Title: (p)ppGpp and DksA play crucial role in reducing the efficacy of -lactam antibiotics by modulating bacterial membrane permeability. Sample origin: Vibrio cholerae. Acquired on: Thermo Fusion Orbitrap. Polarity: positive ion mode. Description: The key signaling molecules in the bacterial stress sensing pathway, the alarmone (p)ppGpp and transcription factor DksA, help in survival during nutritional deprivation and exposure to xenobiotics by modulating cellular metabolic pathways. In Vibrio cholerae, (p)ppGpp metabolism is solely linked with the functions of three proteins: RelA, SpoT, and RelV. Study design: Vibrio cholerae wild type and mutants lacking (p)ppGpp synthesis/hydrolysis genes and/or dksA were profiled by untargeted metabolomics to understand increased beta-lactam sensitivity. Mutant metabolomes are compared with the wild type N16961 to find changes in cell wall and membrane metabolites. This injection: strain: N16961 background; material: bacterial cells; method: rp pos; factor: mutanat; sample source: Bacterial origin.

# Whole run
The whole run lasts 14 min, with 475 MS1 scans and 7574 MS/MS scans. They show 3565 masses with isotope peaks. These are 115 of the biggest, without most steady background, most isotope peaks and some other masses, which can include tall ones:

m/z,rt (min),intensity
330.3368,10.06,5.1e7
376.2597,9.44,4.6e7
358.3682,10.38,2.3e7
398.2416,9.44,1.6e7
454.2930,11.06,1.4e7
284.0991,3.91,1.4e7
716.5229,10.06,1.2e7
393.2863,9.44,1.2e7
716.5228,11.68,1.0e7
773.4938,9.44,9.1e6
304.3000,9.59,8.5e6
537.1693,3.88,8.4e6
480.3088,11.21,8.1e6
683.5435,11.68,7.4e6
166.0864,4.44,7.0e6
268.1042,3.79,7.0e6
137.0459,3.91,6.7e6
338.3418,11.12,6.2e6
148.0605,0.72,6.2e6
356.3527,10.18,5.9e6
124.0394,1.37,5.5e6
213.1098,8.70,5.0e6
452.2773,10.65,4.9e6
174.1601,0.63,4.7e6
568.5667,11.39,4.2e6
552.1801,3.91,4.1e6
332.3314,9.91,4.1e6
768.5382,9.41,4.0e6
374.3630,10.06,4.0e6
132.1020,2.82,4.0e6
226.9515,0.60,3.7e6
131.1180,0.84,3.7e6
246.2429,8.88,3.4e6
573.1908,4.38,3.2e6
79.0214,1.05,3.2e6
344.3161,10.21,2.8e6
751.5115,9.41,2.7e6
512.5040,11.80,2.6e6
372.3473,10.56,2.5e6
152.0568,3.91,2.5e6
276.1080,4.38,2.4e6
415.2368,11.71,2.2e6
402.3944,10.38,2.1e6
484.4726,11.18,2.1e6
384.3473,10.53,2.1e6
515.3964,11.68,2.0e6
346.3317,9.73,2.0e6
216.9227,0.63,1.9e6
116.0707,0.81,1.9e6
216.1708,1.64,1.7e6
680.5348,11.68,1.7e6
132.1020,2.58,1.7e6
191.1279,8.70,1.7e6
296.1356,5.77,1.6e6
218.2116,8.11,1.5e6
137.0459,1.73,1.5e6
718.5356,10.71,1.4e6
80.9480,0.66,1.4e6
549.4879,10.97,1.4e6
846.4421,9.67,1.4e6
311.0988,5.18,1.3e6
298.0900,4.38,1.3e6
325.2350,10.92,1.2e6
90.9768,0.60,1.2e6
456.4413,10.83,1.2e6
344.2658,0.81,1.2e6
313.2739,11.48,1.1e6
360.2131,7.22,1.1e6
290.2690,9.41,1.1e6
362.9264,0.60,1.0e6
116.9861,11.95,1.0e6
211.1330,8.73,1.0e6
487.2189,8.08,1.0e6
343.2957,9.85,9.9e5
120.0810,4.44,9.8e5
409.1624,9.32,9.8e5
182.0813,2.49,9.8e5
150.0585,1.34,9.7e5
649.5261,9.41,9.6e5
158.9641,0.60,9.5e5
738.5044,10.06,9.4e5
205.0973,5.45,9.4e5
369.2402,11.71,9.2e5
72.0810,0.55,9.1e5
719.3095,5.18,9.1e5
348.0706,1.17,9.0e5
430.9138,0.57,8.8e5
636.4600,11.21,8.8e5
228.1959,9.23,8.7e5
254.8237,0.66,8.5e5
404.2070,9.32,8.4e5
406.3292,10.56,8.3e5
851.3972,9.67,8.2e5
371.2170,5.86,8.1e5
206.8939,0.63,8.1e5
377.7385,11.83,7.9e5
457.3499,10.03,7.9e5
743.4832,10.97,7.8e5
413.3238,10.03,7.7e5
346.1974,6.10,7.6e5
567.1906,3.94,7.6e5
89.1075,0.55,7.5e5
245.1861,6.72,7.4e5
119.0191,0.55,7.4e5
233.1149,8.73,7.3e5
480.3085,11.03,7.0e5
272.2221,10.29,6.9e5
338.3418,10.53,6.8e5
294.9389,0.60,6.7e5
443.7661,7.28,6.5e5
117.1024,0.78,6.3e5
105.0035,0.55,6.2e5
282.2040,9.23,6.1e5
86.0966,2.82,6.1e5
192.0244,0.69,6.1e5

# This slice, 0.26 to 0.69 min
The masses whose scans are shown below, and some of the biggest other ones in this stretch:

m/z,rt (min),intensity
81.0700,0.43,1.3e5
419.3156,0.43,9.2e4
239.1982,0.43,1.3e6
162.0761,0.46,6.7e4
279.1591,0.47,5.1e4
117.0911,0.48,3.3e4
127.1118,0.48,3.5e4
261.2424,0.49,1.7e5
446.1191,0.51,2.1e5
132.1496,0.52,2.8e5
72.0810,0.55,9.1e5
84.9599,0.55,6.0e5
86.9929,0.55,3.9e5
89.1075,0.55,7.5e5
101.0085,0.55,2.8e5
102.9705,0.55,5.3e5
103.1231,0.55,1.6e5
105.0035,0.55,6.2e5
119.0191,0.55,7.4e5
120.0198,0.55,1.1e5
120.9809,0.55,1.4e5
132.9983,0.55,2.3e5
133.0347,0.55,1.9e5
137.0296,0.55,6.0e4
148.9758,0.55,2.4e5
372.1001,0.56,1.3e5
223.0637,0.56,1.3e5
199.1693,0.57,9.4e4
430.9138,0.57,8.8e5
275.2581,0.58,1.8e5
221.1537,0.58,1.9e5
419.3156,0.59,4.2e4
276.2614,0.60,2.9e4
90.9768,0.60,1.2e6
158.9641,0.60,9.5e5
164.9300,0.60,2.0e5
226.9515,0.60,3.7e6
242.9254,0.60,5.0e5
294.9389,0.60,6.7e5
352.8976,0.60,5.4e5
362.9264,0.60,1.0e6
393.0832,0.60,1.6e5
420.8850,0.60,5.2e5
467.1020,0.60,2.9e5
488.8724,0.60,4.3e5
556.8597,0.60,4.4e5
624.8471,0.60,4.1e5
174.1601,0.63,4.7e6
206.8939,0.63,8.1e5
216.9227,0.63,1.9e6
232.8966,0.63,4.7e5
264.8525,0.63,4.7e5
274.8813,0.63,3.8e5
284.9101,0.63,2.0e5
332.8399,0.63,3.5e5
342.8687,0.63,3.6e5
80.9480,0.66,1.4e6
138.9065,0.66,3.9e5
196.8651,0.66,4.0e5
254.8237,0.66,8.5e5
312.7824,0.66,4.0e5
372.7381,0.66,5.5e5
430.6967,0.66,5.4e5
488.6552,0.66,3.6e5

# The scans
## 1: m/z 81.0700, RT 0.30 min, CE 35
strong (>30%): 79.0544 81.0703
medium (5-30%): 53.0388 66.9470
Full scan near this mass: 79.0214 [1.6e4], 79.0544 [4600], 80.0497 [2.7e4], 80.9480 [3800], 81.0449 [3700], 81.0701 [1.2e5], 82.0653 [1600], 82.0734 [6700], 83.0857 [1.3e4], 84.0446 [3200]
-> Mass differences fit C2H4 to 53.0388. Composition C6H9+; not identified further.

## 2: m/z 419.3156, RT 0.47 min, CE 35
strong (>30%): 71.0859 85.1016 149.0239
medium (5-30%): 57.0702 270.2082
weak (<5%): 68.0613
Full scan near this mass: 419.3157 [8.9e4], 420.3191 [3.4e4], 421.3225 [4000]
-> Ion C26H43O4+; neutral C26H42O4, RDBE 6; structure open.

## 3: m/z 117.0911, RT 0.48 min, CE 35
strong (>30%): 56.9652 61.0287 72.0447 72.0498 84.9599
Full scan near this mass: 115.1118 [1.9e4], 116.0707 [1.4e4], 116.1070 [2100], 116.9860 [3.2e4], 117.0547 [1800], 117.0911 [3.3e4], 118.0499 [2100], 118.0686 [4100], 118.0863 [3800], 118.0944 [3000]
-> Mass differences fit C4H8 to 61.0287. Likely formula C6H12O2 ([M+H]+, ion C6H13O2+). Some main peaks are unassigned, so the spectrum may be mixed. The spectrum may be mixed.

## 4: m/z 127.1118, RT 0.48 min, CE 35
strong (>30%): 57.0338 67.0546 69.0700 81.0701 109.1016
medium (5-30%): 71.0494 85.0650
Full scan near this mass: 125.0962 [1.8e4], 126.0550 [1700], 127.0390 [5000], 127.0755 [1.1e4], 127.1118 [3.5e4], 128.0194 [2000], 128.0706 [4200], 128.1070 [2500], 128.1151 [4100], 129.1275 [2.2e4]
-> Likely formula C8H14O ([M+H]+, ion C8H15O+).

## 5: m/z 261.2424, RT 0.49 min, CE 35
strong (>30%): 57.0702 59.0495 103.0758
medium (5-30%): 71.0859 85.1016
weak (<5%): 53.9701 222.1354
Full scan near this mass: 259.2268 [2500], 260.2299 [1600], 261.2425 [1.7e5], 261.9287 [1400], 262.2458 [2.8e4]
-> Likely formula C15H32O3 ([M+H]+, ion C15H33O3+). Likely class: Organooxygen compounds.
Chance of each structure for C15H32O3 [M+H]+: 1-[2-(2-methoxyethoxy)ethoxy]decane, CCCCCCCCCCOCCOCCOC 0.45 | other 0.55

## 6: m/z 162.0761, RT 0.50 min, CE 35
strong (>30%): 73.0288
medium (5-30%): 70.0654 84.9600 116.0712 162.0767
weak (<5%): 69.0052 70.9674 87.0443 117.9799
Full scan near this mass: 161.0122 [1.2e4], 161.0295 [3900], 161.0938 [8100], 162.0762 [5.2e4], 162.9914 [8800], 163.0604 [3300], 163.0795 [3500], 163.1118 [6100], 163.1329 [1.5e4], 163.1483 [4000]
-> Composition C6H12NO4+; not identified further.

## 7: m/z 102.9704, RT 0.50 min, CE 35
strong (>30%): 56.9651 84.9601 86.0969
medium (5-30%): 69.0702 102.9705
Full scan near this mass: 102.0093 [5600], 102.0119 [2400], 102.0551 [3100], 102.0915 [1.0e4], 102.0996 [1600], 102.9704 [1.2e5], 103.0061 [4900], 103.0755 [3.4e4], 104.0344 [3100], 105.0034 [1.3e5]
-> Reads as inorganic or metal-containing ion.

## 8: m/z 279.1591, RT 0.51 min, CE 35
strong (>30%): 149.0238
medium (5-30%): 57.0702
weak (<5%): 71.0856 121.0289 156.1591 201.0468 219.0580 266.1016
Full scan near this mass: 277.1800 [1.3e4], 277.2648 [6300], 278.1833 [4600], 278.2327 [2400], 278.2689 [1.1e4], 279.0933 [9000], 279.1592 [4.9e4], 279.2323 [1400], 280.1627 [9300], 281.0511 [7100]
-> Likely Dibutyl phthalate, CCCCOC(=O)c1ccccc1C(=O)OCCCC or a close isomer (C16H22O4, [M+H]+). Likely class: Benzene and substituted derivatives.

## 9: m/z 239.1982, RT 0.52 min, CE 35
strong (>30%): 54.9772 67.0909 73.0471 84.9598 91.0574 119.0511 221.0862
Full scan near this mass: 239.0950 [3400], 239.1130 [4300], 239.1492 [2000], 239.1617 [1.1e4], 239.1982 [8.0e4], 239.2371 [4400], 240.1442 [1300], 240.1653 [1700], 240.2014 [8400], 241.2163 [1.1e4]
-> Reads as siloxane background ion. This scan alone may not settle the call.

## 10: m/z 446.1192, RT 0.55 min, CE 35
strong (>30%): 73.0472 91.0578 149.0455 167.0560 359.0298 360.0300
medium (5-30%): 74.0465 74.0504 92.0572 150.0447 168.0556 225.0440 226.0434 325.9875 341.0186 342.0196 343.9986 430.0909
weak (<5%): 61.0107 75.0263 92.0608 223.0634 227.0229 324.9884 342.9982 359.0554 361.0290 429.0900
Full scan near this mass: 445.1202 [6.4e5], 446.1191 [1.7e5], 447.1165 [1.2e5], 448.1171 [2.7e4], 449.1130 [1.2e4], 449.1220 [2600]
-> Reads as siloxane background ion.

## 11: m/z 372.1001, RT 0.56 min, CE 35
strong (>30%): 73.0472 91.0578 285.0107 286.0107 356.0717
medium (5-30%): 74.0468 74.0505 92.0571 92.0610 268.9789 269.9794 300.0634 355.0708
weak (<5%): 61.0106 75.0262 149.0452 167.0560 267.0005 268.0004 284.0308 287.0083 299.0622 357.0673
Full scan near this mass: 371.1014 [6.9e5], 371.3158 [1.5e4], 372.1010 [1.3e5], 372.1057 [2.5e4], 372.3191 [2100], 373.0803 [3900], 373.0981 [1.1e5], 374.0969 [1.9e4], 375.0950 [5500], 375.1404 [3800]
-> Reads as metal adduct ion. This scan alone may not settle the call.

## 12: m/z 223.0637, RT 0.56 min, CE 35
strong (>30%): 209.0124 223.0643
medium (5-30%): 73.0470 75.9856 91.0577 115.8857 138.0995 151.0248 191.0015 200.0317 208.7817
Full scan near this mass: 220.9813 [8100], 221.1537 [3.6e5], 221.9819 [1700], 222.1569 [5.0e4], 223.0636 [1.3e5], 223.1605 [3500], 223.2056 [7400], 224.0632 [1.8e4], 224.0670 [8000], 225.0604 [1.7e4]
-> Reads as metal adduct ion.

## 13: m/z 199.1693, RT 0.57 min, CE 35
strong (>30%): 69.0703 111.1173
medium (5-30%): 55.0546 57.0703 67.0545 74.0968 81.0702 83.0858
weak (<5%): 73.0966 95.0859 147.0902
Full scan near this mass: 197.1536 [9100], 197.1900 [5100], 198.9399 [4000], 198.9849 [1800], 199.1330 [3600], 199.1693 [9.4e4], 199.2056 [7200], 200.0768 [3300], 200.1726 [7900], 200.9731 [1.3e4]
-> Composition C12H23O2+; not identified further.

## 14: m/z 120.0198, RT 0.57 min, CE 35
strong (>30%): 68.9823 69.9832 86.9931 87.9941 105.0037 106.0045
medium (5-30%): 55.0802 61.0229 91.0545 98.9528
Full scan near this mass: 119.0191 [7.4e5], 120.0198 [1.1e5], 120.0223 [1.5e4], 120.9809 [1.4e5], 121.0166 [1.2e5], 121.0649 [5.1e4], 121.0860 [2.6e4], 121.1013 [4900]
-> Mass differences fit CH4O to 87.9941.

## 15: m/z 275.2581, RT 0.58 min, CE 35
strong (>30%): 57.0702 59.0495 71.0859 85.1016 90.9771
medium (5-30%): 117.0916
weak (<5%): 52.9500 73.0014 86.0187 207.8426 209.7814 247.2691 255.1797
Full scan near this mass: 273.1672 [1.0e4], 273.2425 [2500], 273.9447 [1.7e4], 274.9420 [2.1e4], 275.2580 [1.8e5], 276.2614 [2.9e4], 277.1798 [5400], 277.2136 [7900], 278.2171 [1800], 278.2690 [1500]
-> Likely formula C16H34O3 ([M+H]+, ion C16H35O3+).
Chance of each structure for C16H34O3 [M+H]+: 1-(1-decoxypropan-2-yloxy)propan-2-ol, CCCCCCCCCCOCC(C)OCC(C)O 0.11 | CC(C)CCCC(C)CCOCC(C)OCC(C)O (in silico) 0.08 | other 0.81

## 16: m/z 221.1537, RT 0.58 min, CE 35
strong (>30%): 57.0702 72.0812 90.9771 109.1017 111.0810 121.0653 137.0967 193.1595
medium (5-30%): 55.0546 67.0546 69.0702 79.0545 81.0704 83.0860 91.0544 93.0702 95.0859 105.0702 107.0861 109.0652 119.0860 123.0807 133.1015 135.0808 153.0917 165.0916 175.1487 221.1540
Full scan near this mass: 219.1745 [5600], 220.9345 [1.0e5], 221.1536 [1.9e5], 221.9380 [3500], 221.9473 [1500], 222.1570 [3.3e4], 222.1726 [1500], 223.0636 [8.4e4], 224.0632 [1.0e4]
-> Mass differences fit CO to 193.1595, CH2O2 to 175.1487, C4H8 to 165.0916, C5H8 to 153.0917. Composition C14H21O2+; not identified further.

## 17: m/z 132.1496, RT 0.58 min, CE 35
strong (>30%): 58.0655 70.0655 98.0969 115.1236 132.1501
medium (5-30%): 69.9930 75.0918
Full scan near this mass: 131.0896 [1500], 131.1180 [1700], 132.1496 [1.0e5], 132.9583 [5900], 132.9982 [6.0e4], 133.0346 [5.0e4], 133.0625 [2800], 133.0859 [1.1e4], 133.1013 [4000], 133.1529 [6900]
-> Mass differences fit NH3 to 115.1236. Composition C6H18N3+; not identified further. Likely class: Organonitrogen compounds.

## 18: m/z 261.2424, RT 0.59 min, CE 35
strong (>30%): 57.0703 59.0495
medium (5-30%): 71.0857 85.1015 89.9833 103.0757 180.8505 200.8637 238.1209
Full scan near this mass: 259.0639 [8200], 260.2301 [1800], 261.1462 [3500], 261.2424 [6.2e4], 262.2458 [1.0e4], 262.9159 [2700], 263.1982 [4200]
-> Likely formula C15H32O3 ([M+H]+, ion C15H33O3+). Likely class: Organooxygen compounds.
Chance of each structure for C15H32O3 [M+H]+: 1-[2-(2-methoxyethoxy)ethoxy]decane, CCCCCCCCCCOCCOCCOC 0.45 | other 0.55

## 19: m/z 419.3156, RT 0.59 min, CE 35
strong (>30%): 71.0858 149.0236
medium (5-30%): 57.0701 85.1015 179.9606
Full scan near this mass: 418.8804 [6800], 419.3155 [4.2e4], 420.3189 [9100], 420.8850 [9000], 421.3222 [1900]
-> Formula C26H42O4 ([M+H]+), rings plus double bonds: 6. No structure assigned.

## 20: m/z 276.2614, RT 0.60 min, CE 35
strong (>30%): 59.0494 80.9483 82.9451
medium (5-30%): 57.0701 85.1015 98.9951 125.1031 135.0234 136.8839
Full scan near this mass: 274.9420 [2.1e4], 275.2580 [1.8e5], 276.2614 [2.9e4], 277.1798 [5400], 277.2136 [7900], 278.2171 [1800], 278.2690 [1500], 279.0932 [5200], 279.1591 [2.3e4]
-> Composition C16H35O3+; not identified further. What was isolated is the M+1 isotope of that ion.

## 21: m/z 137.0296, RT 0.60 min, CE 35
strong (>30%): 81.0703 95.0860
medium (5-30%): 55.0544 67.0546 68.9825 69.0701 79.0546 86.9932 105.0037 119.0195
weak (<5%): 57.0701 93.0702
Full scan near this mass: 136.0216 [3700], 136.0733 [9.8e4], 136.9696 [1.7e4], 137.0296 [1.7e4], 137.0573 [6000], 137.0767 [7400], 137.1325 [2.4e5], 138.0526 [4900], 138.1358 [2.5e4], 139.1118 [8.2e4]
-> Probably not a sample metabolite as such: magnesium adduct ion, MgC2H9O5+. This scan alone may not settle the call. The spectrum may be mixed.

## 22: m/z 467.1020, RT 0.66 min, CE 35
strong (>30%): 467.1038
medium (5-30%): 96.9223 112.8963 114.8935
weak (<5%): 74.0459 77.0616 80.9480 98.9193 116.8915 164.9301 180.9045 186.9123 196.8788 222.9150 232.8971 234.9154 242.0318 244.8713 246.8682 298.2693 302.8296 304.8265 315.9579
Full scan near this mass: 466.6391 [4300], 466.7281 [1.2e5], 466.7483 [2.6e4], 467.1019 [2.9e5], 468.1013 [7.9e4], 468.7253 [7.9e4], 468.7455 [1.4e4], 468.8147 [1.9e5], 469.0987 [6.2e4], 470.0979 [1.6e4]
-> Reads as inorganic or metal-containing ion.

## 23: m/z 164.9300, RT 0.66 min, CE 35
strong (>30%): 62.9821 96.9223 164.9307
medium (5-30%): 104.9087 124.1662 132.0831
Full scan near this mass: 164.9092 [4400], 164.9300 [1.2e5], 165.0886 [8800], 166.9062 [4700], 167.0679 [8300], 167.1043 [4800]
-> Reads as inorganic or metal-containing ion.

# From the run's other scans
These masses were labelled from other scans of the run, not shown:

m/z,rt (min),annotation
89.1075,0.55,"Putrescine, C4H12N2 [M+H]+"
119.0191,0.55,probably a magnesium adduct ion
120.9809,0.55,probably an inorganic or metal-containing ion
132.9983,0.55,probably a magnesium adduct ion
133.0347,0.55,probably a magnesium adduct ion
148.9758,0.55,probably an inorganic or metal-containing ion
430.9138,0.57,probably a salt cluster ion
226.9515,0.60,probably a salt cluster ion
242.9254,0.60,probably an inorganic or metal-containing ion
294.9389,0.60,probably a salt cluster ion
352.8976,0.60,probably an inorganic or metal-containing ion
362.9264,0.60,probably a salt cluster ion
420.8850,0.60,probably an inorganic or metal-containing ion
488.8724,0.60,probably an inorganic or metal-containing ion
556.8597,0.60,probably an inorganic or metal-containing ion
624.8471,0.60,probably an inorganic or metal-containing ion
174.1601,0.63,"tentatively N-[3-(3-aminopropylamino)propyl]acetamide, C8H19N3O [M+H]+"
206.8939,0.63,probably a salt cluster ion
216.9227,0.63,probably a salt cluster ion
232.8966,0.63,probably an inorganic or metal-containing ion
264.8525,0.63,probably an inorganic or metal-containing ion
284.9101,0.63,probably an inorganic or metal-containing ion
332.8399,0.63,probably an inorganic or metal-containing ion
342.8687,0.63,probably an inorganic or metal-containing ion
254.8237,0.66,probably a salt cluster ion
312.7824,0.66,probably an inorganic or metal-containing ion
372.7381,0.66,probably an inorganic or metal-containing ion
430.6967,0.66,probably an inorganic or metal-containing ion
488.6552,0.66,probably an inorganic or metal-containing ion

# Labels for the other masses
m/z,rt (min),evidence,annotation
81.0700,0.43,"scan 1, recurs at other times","probably C6H9+ (perhaps background, or a peak's tail)"
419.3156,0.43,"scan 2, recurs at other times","C26H43O4+ (perhaps background, or a peak's tail)"
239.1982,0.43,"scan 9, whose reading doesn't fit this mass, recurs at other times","not assigned (perhaps background, or a peak's tail)"
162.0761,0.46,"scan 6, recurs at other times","C6H12NO4+ (perhaps background, or a peak's tail)"
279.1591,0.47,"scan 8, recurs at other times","likely Dibutyl phthalate or an isomer, C16H22O4 [M+H]+, usually a lab contaminant (perhaps background, or a peak's tail)"
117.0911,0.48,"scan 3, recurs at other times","probably C6H12O2 [M+H]+ (the spectrum may be mixed) (perhaps background, or a peak's tail)"
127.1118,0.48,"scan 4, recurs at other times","probably C8H14O [M+H]+ (perhaps background, or a peak's tail)"
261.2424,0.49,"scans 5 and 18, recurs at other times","probably C15H32O3 [M+H]+ (perhaps background, or a peak's tail)"
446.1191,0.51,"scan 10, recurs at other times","probably a siloxane background ion (perhaps background, or a peak's tail)"
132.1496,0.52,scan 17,C6H18N3+
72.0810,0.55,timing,probably [M+H-NH3]+ of the molecule that gives 89.1075 (Putrescine)
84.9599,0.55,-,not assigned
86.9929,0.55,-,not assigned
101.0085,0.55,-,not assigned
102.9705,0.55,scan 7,probably an inorganic or metal-containing ion
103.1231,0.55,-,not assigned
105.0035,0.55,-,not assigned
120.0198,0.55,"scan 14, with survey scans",probably an isotope peak of 119.0191
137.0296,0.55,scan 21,probably a magnesium adduct ion
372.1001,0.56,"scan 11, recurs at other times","probably a metal adduct ion (perhaps background, or a peak's tail)"
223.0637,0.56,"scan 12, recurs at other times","probably a metal adduct ion (perhaps background, or a peak's tail)"
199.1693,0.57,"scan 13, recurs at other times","C12H23O2+ (perhaps background, or a peak's tail)"
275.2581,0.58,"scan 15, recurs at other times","probably C16H34O3 [M+H]+ (perhaps background, or a peak's tail)"
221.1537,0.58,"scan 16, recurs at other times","C14H21O2+ (perhaps background, or a peak's tail)"
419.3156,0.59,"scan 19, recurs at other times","probably C26H42O4 [M+H]+ (perhaps background, or a peak's tail)"
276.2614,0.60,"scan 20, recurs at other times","perhaps an isotope peak of C16H35O3+ (perhaps background, or a peak's tail)"
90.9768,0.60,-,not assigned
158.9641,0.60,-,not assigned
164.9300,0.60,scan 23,probably an inorganic or metal-containing ion
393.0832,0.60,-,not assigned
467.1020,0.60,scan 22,probably an inorganic or metal-containing ion
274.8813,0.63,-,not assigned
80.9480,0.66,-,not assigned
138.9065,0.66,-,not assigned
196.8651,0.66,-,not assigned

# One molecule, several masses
- At 0.55 min, 2 masses probably come from one molecule, Putrescine (C4H12N2): 89.1075 [M+H]+ and 72.0810 [M+H-NH3]+.